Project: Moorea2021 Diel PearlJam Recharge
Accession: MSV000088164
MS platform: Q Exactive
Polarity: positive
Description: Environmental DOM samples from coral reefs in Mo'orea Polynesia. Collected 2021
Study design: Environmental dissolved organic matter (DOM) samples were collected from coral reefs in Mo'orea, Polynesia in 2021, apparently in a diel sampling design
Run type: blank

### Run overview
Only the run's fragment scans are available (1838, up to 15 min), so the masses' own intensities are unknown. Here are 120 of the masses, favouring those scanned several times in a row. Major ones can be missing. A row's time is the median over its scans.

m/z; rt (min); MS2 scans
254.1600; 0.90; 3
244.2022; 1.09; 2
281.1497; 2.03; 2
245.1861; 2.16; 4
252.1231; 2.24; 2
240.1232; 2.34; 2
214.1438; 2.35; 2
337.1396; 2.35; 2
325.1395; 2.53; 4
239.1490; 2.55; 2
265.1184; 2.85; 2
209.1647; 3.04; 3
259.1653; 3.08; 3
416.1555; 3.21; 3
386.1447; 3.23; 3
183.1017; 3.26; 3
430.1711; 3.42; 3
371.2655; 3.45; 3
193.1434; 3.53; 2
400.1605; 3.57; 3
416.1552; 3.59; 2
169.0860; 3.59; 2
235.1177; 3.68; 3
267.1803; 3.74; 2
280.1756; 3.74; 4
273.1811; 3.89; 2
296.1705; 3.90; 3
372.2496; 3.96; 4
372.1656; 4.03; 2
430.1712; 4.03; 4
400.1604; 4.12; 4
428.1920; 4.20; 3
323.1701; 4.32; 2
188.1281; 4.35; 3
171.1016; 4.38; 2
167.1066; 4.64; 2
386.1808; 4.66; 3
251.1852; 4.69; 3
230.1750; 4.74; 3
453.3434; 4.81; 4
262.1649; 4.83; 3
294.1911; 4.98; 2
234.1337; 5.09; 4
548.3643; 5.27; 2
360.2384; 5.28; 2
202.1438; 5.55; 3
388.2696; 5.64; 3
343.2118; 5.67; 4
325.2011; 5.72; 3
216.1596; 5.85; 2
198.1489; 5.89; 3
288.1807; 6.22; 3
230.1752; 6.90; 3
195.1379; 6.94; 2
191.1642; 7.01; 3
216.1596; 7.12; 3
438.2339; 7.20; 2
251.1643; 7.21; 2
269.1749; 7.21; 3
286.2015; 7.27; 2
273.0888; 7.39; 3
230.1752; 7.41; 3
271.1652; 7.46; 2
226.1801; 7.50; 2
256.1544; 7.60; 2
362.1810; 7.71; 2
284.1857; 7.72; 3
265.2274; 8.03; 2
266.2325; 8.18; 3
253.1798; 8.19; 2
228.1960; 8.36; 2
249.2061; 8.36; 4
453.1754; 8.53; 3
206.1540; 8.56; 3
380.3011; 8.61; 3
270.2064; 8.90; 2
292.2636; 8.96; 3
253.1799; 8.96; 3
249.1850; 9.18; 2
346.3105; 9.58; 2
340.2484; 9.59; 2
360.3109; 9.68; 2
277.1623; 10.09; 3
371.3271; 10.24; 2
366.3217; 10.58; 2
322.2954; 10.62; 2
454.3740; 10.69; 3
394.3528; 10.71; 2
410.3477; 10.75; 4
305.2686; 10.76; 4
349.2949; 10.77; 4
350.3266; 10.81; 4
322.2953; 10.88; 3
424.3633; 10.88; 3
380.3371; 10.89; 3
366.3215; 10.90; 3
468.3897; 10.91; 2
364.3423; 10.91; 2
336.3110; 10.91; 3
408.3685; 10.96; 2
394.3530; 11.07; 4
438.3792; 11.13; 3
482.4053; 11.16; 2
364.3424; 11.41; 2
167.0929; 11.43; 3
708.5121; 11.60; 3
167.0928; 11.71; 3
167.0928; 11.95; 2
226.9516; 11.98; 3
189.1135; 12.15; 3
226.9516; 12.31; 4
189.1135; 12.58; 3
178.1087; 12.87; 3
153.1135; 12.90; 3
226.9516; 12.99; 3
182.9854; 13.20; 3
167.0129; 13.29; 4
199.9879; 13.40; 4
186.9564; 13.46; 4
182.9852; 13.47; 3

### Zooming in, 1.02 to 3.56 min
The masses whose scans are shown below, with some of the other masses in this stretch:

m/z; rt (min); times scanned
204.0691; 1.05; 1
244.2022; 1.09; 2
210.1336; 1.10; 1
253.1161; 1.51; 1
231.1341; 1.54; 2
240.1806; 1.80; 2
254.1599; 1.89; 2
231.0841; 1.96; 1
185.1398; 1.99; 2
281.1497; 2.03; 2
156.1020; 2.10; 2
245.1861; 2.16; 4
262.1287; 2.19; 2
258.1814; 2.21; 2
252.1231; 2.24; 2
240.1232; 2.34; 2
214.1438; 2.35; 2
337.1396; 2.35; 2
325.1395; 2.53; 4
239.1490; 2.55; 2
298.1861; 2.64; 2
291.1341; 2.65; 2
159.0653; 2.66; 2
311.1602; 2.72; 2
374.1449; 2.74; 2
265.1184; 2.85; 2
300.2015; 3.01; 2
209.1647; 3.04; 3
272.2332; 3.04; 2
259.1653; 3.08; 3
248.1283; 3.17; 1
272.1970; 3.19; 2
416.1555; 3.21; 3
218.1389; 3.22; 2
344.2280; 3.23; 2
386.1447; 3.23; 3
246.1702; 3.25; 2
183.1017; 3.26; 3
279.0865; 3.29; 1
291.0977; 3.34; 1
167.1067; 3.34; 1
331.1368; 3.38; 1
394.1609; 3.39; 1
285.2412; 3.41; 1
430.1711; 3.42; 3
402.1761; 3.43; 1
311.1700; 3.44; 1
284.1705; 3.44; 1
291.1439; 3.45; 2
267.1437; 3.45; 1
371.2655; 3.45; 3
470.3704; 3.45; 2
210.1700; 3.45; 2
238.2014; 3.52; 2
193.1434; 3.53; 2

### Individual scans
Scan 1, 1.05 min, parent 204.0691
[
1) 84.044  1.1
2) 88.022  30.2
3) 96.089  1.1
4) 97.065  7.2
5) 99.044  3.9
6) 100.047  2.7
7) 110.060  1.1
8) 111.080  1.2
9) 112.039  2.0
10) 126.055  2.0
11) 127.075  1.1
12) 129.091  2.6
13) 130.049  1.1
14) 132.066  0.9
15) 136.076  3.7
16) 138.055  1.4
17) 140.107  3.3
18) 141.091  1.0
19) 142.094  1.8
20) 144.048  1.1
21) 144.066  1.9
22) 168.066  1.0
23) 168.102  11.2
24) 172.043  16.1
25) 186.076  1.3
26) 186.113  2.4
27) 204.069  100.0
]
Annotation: Tentative composition C8H14NO3S+. This ion alone may not settle the call. (p = 0.77).
Peaks: 88.022: C3H6NS+ | 97.065: C6H9O+ | 99.044: C5H7O2+ | 112.039: C5H6NO2+ loss of C3H8OS | 126.055: C6H8NO2+ loss of C2H6OS | 129.091: C7H13O2+ loss of CHNOS | 136.076: C8H10NO+ | 138.055: C7H8NO2+ | 140.107: C8H14NO+ loss of O2S | 144.066: C6H10NO3+ loss of C2H4S | 172.043: C7H10NO2S+ loss of CH4O | 204.069: C8H14NO3S+ precursor

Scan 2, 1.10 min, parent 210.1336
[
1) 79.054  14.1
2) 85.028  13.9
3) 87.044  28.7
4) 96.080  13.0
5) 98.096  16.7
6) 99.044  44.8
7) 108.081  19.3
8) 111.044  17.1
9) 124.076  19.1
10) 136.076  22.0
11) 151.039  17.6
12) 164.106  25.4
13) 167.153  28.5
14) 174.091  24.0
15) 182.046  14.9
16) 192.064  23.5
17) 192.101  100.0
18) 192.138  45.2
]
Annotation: Tentative composition C8H20NO5+. The call may need more than this one scan.

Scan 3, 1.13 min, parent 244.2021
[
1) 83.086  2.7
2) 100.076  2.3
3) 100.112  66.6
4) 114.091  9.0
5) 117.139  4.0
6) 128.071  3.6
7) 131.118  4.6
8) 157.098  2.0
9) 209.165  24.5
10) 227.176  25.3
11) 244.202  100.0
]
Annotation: Tentatively N'-(6-aminohexyl)hexanediamide, NCCCCCCNC(=O)CCCCC(N)=O (C12H25N3O2, [M+H]+). (p = 0.52).
Peaks: 83.086: C6H11+ | 100.112: C6H14N+ | 114.091: C6H12NO+ | 117.139: C6H17N2+ | 128.071: C6H10NO2+ | 131.118: C6H15N2O+ | 209.165: C12H21N2O+ loss of H2O + NH3 | 227.176: C12H23N2O2+ loss of NH3 | 244.202: C12H26N3O2+ precursor
Structure candidates for C12H25N3O2 [M+H]+, most likely first: N'-(6-aminohexyl)hexanediamide, NCCCCCCNC(=O)CCCCC(N)=O: 0.52 | other: 0.48

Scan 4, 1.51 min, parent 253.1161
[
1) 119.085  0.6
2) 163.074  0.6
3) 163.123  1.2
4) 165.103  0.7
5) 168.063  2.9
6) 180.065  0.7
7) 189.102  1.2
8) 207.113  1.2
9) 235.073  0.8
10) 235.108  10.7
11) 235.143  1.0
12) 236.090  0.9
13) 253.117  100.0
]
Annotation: Likely formula C10H18N2O4 ([M+Na]+, ion C10H18N2NaO4+).

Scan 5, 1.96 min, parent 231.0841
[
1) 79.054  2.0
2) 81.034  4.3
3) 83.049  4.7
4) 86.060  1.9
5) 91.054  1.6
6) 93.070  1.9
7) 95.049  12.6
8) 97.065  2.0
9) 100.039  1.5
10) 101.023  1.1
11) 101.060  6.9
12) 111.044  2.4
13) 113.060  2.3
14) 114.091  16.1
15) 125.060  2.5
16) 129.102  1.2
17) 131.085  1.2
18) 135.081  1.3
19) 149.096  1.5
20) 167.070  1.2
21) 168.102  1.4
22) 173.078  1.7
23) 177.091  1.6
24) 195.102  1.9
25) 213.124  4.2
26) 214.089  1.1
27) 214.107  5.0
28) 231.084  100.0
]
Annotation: Likely formula C8H16O6 ([M+Na]+, ion C8H16NaO6+). (p = 0.72).
Peaks: 79.054: C6H7+ | 81.034: C5H5O+ | 83.049: C5H7O+ | 91.054: C7H7+ | 93.070: C7H9+ | 95.049: C6H7O+ | 97.065: C6H9O+ | 101.023: C4H5O3+ | 101.060: C5H9O2+ | 111.044: C6H7O2+ | 113.060: C6H9O2+ | 125.060: C7H9O2+ | 173.078: C6H14NaO4+ loss of C2H2O2 | 231.084: C8H16NaO6+ precursor

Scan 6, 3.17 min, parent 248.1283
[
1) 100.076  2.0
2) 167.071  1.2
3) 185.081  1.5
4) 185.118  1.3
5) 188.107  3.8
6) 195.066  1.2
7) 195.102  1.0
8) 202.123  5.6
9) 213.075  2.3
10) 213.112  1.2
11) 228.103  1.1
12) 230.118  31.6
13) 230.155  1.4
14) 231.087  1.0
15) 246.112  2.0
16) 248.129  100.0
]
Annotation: Ion formula C14H18NO3+; adduct and structure open. (p = 1.00).
Peaks: 100.076: C5H10NO+ | 188.107: C12H14NO+ loss of C2H4O2 | 202.123: C13H16NO+ loss of CH2O2 | 230.118: C14H16NO2+ loss of H2O | 248.129: C14H18NO3+ precursor

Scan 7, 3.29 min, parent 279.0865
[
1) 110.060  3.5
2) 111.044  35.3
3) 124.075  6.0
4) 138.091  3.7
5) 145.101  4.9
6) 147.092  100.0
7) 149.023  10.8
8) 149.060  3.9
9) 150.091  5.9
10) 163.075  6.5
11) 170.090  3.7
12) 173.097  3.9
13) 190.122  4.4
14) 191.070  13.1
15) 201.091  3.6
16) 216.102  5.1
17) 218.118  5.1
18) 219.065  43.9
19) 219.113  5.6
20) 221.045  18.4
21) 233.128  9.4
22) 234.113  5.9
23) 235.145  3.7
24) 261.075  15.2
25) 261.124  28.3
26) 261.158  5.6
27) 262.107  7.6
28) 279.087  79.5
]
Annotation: Tentative composition C14H15O6+.

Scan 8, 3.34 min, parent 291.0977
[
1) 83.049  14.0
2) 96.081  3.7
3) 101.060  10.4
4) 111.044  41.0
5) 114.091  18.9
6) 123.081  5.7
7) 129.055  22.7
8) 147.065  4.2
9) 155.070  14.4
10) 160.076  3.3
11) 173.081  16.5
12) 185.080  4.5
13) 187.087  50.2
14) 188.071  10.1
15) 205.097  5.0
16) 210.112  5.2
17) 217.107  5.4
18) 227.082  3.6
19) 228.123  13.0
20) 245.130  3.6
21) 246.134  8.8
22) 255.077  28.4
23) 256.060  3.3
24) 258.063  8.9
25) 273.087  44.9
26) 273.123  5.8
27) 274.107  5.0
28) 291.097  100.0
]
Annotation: Tentative composition C14H15N2O5+. (p = 0.52).
Peaks: 83.049: C5H7O+ | 96.081: C6H10N+ | 101.060: C5H9O2+ | 111.044: C6H7O2+ | 123.081: C8H11O+ | 129.055: C6H9O3+ | 147.065: C6H11O4+ | 155.070: C8H11O3+ | 160.076: C10H10NO+ | 187.087: C11H11N2O+ | 188.071: C11H10NO2+ | 205.097: C11H13N2O2+ loss of C3H2O3 | 227.082: C13H11N2O2+ loss of CH2O2 + H2O | 255.077: C14H11N2O3+ loss of 2 H2O | 256.060: C14H10NO4+ loss of H2O + NH3 | 258.063: C13H10N2O4+• | 273.087: C14H13N2O4+ loss of H2O | 291.097: C14H15N2O5+ precursor

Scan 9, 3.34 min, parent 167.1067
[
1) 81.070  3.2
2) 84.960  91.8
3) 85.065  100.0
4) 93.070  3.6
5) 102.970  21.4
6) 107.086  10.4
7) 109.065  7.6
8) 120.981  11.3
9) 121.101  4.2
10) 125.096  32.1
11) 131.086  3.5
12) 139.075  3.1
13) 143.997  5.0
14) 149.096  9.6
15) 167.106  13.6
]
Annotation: Likely formula C10H14O2 ([M+H]+, ion C10H15O2+). (p = 0.86).
Peaks: 85.065: C5H9O+ loss of C5H6O | 107.086: C8H11+ loss of C2H4O2 | 109.065: C7H9O+ loss of C3H6O | 121.101: C9H13+ loss of CH2O2 | 125.096: C8H13O+ loss of C2H2O | 149.096: C10H13O+ loss of H2O | 167.106: C10H15O2+ precursor

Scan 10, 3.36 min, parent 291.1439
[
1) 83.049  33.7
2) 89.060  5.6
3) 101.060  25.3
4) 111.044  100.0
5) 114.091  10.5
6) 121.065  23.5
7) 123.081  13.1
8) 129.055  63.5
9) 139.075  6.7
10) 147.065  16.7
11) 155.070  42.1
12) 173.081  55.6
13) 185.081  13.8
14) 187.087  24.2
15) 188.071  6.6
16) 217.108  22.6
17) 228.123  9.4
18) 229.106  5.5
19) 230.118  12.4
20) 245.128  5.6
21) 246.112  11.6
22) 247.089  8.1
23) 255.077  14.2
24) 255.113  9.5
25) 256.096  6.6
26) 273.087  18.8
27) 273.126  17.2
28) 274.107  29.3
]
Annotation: Fragments with one fitting formula: 173.081 C8H13O4+, 155.070 C8H11O3+, 147.065 C6H11O4+, 129.055 C6H9O3+, 123.081 C8H11O+, 114.091 C6H12NO+, 111.044 C6H7O2+, 101.060 C5H9O2+, 89.060 C4H9O2+, 83.049 C5H7O+.

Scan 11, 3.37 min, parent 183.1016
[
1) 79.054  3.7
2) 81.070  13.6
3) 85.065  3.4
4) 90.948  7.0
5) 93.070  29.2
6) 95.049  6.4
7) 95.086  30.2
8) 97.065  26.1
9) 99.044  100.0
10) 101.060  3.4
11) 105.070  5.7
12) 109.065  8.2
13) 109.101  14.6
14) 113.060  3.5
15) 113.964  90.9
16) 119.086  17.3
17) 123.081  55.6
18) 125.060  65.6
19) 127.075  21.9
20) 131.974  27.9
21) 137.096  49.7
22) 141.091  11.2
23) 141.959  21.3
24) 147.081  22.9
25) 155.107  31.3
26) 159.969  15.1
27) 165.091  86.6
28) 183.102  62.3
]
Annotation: Likely formula C10H14O3 ([M+H]+, ion C10H15O3+). (p = 0.84).
Peaks: 81.070: C6H9+ | 93.070: C7H9+ loss of C3H6O3 | 95.049: C6H7O+ loss of C4H8O2 | 95.086: C7H11+ loss of C3H4O3 | 97.065: C6H9O+ loss of C4H6O2 | 99.044: C5H7O2+ loss of C5H8O | 105.070: C8H9+ loss of C2H6O3 | 109.065: C7H9O+ loss of C3H6O2 | 109.101: C8H13+ loss of C2H2O3 | 119.086: C9H11+ loss of CH2O2 + H2O | 123.081: C8H11O+ loss of C2H4O2 | 125.060: C7H9O2+ loss of C3H6O | 127.075: C7H11O2+ loss of C3H4O | 137.096: C9H13O+ loss of CH2O2 | 141.091: C8H13O2+ loss of C2H2O | 147.081: C10H11O+ loss of 2 H2O | 155.107: C9H15O2+ loss of CO | 165.091: C10H13O2+ loss of H2O | 183.102: C10H15O3+ precursor

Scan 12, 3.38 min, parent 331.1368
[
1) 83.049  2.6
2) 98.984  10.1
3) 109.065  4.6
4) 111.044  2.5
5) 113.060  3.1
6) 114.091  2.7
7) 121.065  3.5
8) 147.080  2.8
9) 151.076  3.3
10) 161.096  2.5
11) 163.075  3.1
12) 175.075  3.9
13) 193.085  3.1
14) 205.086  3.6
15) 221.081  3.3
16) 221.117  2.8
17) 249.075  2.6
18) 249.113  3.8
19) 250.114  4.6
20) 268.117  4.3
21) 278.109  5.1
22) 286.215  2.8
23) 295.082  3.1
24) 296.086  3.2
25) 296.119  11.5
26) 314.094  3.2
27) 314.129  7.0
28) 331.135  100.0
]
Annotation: Likely formula C13H24O8 ([M+Na]+, ion C13H24NaO8+). This ion alone may not settle the call. (p = 0.78).
Peaks: 83.049: C5H7O+ | 109.065: C7H9O+ | 111.044: C6H7O2+ | 113.060: C6H9O2+ | 121.065: C8H9O+ | 147.080: C10H11O+ | 151.076: C9H11O2+ | 161.096: C11H13O+ | 163.075: C10H11O2+ | 175.075: C11H11O2+ | 193.085: C11H13O3+ | 205.086: C12H13O3+ | 221.081: C12H13O4+ | 331.135: C13H24NaO8+ precursor

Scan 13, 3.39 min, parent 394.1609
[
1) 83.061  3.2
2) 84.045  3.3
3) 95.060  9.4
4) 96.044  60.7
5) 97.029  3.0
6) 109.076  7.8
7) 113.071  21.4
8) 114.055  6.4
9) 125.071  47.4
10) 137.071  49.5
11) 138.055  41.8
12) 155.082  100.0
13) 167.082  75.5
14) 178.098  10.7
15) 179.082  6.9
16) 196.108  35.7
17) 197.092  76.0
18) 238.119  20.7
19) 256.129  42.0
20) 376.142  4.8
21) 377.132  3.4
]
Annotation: Tentative composition C18H24N3O7+. (p = 0.60).
Peaks: 95.060: C5H7N2+ | 96.044: C5H6NO+ | 109.076: C6H9N2+ | 113.071: C5H9N2O+ | 114.055: C5H8NO2+ | 125.071: C6H9N2O+ | 137.071: C7H9N2O+ | 138.055: C7H8NO2+ | 155.082: C7H11N2O2+ | 167.082: C8H11N2O2+ | 178.098: C9H12N3O+ | 179.082: C9H11N2O2+ | 196.108: C9H14N3O2+ | 197.092: C9H13N2O3+ | 238.119: C11H16N3O3+ | 256.129: C11H18N3O4+

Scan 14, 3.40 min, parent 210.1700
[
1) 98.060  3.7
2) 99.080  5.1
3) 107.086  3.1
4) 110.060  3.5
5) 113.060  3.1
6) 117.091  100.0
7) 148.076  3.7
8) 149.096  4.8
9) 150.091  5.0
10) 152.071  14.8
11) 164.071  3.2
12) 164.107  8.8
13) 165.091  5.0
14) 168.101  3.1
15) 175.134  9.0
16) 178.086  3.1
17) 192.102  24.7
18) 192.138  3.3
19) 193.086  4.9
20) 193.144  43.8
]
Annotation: Likely formula C9H20O4 ([M+NH4]+, ion C9H24NO4+). (p = 0.84). Likely class: Organooxygen compounds. A better scan would help confirm this.
Peaks: 99.080: C6H11O+ | 117.091: C6H13O2+ | 175.134: C9H19O3+ loss of H2O + NH3 | 193.144: C9H21O4+ loss of NH3
Structure candidates for C9H20O4 [M+NH4]+, most likely first: 3-[3-(3-hydroxypropoxy)propoxy]propan-1-ol, OCCCOCCCOCCCO: 0.12 | other: 0.88

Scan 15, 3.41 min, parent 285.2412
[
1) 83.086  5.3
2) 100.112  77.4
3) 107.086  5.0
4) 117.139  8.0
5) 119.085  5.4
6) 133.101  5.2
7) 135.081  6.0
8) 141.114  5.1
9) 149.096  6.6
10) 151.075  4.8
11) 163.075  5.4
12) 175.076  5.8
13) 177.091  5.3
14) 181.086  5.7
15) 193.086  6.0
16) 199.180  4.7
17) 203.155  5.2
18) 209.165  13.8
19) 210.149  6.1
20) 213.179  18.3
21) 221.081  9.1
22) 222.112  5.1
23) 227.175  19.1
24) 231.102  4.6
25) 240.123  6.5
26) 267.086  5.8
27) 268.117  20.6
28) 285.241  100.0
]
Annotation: Fragments with one fitting formula: 83.086 C6H11+.

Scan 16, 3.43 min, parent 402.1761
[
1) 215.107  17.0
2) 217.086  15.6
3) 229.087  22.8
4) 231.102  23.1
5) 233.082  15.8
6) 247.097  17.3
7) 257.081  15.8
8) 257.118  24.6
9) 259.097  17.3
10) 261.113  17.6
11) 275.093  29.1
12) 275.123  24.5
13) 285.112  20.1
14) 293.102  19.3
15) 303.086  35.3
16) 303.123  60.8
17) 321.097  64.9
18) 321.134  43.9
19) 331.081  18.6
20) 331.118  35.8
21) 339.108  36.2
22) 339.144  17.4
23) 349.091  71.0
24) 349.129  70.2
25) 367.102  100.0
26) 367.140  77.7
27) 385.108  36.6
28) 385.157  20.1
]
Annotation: Likely formula C18H24O9 ([M+NH4]+, ion C18H28NO9+). (p = 0.97).
Peaks: 215.107: C14H15O2+ | 217.086: C13H13O3+ | 257.081: C15H13O4+ | 257.118: C16H17O3+ | 259.097: C15H15O4+ | 261.113: C15H17O4+ | 285.112: C17H17O4+ | 293.102: C15H17O6+ | 303.086: C16H15O6+ | 303.123: C17H19O5+ | 321.097: C16H17O7+ | 321.134: C17H21O6+ | 331.118: C18H19O6+ | 339.108: C16H19O8+ | 339.144: C17H23O7+ loss of CH5NO2 | 349.129: C18H21O7+ loss of 2 H2O + NH3 | 367.140: C18H23O8+ loss of H2O + NH3

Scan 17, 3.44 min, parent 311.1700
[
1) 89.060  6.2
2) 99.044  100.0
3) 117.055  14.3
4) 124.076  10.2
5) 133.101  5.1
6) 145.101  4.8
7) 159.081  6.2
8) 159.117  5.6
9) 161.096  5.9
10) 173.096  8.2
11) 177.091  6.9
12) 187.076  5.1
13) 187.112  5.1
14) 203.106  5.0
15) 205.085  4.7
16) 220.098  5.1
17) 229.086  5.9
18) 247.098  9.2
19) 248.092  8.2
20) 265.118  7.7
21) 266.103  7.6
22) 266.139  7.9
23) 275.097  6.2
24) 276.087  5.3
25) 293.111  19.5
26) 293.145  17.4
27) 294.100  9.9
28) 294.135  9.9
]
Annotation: Likely formula C13H26O8 ([M+H]+, ion C13H27O8+). (p = 0.74).
Peaks: 89.060: C4H9O2+ | 99.044: C5H7O2+ | 117.055: C5H9O3+ | 133.101: C10H13+ | 145.101: C11H13+ | 159.081: C11H11O+ | 159.117: C12H15+ | 161.096: C11H13O+ | 177.091: C11H13O2+

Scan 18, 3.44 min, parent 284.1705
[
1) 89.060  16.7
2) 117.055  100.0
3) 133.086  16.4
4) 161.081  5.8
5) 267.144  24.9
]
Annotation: Tentatively COC(=O)COCCOCCOCCOCCO (C11H22O7, [M+NH4]+). (p = 0.69). Likely class: Carboxylic acids and derivatives.
Peaks: 89.060: C4H9O2+ | 117.055: C5H9O3+ | 133.086: C6H13O3+ | 267.144: C11H23O7+ loss of NH3
Structure candidates for C11H22O7 [M+NH4]+, most likely first: COC(=O)COCCOCCOCCOCCO: 0.69 | other: 0.31

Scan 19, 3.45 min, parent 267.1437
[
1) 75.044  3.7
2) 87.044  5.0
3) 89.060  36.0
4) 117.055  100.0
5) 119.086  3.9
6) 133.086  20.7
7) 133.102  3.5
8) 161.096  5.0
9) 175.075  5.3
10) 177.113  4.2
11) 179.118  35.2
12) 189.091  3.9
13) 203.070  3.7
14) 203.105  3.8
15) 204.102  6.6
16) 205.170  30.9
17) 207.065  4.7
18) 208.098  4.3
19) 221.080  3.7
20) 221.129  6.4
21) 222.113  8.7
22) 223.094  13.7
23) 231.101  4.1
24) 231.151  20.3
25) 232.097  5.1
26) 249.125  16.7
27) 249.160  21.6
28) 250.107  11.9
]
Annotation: Elutes with scan 18, and the two masses fit one molecule, C11H22O7, as [M+NH4]+ there and [M+H]+ here. The ion is then C11H23O7+.
Peaks: 87.044: C4H7O2+ | 89.060: C4H9O2+ | 117.055: C5H9O3+ | 133.086: C6H13O3+ | 177.113: C8H17O4+ loss of C3H6O3
Structure candidates for C11H22O7 [M+H]+, most likely first: COC(=O)COCCOCCOCCOCCO: 0.33 | other: 0.67

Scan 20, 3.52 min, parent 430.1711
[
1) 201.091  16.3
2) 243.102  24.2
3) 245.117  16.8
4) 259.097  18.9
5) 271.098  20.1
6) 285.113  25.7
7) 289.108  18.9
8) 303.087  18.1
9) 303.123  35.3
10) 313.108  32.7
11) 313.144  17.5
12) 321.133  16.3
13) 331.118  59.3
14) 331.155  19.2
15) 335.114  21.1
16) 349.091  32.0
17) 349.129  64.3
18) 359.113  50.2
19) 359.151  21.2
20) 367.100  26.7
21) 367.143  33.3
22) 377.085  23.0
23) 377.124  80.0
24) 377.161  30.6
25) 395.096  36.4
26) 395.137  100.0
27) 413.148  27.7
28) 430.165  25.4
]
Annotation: Likely formula C19H24O10 ([M+NH4]+, ion C19H28NO10+). (p = 0.97).
Peaks: 201.091: C13H13O2+ | 245.117: C15H17O3+ | 285.113: C17H17O4+ | 289.108: C16H17O5+ | 303.087: C16H15O6+ | 303.123: C17H19O5+ | 313.108: C18H17O5+ | 321.133: C17H21O6+ | 331.118: C18H19O6+ | 335.114: C17H19O7+ | 349.091: C17H17O8+ | 349.129: C18H21O7+ | 359.113: C19H19O7+ | 377.124: C19H21O8+ loss of 2 H2O + NH3

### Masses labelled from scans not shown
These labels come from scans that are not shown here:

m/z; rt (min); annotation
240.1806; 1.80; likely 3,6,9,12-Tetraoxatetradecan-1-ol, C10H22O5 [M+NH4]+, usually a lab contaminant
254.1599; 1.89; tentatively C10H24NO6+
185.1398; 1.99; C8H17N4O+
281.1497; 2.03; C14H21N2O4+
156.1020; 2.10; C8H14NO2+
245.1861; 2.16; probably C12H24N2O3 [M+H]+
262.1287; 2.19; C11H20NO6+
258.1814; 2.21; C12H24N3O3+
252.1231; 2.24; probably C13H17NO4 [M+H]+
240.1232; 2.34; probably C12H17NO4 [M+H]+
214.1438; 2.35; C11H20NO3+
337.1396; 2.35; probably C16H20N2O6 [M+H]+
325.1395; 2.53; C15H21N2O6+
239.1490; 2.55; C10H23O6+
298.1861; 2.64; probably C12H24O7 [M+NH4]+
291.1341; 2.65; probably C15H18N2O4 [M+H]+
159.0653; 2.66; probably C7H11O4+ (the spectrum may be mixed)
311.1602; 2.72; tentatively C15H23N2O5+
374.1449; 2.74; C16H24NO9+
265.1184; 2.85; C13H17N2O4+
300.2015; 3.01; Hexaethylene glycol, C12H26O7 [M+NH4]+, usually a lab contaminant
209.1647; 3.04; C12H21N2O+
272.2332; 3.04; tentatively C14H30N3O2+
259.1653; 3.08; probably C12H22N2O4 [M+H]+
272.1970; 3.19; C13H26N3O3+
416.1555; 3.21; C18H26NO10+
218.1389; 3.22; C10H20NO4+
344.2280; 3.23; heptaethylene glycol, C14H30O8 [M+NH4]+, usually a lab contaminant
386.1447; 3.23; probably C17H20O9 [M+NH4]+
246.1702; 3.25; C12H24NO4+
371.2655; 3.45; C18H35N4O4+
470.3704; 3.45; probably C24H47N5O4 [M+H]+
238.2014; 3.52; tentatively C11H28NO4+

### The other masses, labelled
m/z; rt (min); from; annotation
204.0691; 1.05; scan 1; tentatively C8H14NO3S+
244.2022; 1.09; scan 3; tentatively N'-(6-aminohexyl)hexanediamide, C12H25N3O2 [M+H]+, usually a lab contaminant
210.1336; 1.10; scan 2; tentatively C8H20NO5+
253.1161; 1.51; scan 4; probably C10H18N2O4 [M+Na]+
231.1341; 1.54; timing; probably [M+H]+ of the molecule that gives 253.1161 (C10H18N2O4)
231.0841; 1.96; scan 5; probably C8H16O6 [M+Na]+
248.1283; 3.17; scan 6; C14H18NO3+
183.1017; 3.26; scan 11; probably C10H14O3 [M+H]+
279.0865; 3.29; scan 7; tentatively C14H15O6+
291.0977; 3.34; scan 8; tentatively C14H15N2O5+
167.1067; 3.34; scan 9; probably C10H14O2 [M+H]+
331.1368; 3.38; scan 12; probably C13H24O8 [M+Na]+
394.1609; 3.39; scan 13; tentatively C18H24N3O7+
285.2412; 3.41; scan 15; unlabelled
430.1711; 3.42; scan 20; probably C19H24O10 [M+NH4]+
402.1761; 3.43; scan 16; probably C18H24O9 [M+NH4]+
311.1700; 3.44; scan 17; probably C13H26O8 [M+H]+
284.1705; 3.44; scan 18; tentatively COC(=O)COCCOCCOCCOCCO, C11H22O7 [M+NH4]+, usually a lab contaminant
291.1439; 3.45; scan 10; unlabelled
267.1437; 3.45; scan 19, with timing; probably [M+H]+ of the molecule that gives 284.1705 (tentatively COC(=O)COCCOCCOCCOCCO), usually a lab contaminant
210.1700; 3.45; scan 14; probably C9H20O4 [M+NH4]+
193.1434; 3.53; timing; probably [M+H]+ of the molecule that gives 210.1700 (C9H20O4)

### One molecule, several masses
- At 1.51 min, 2 masses probably come from one molecule, C10H18N2O4: 253.1161 [M+Na]+ and 231.1341 [M+H]+.
- At 3.44 min, 2 masses probably come from one molecule, tentatively COC(=O)COCCOCCOCCOCCO (C11H22O7), usually a lab contaminant: 284.1705 [M+NH4]+ and 267.1437 [M+H]+.
- At 3.45 min, 2 masses probably come from one molecule, C9H20O4: 210.1700 [M+NH4]+ and 193.1434 [M+H]+.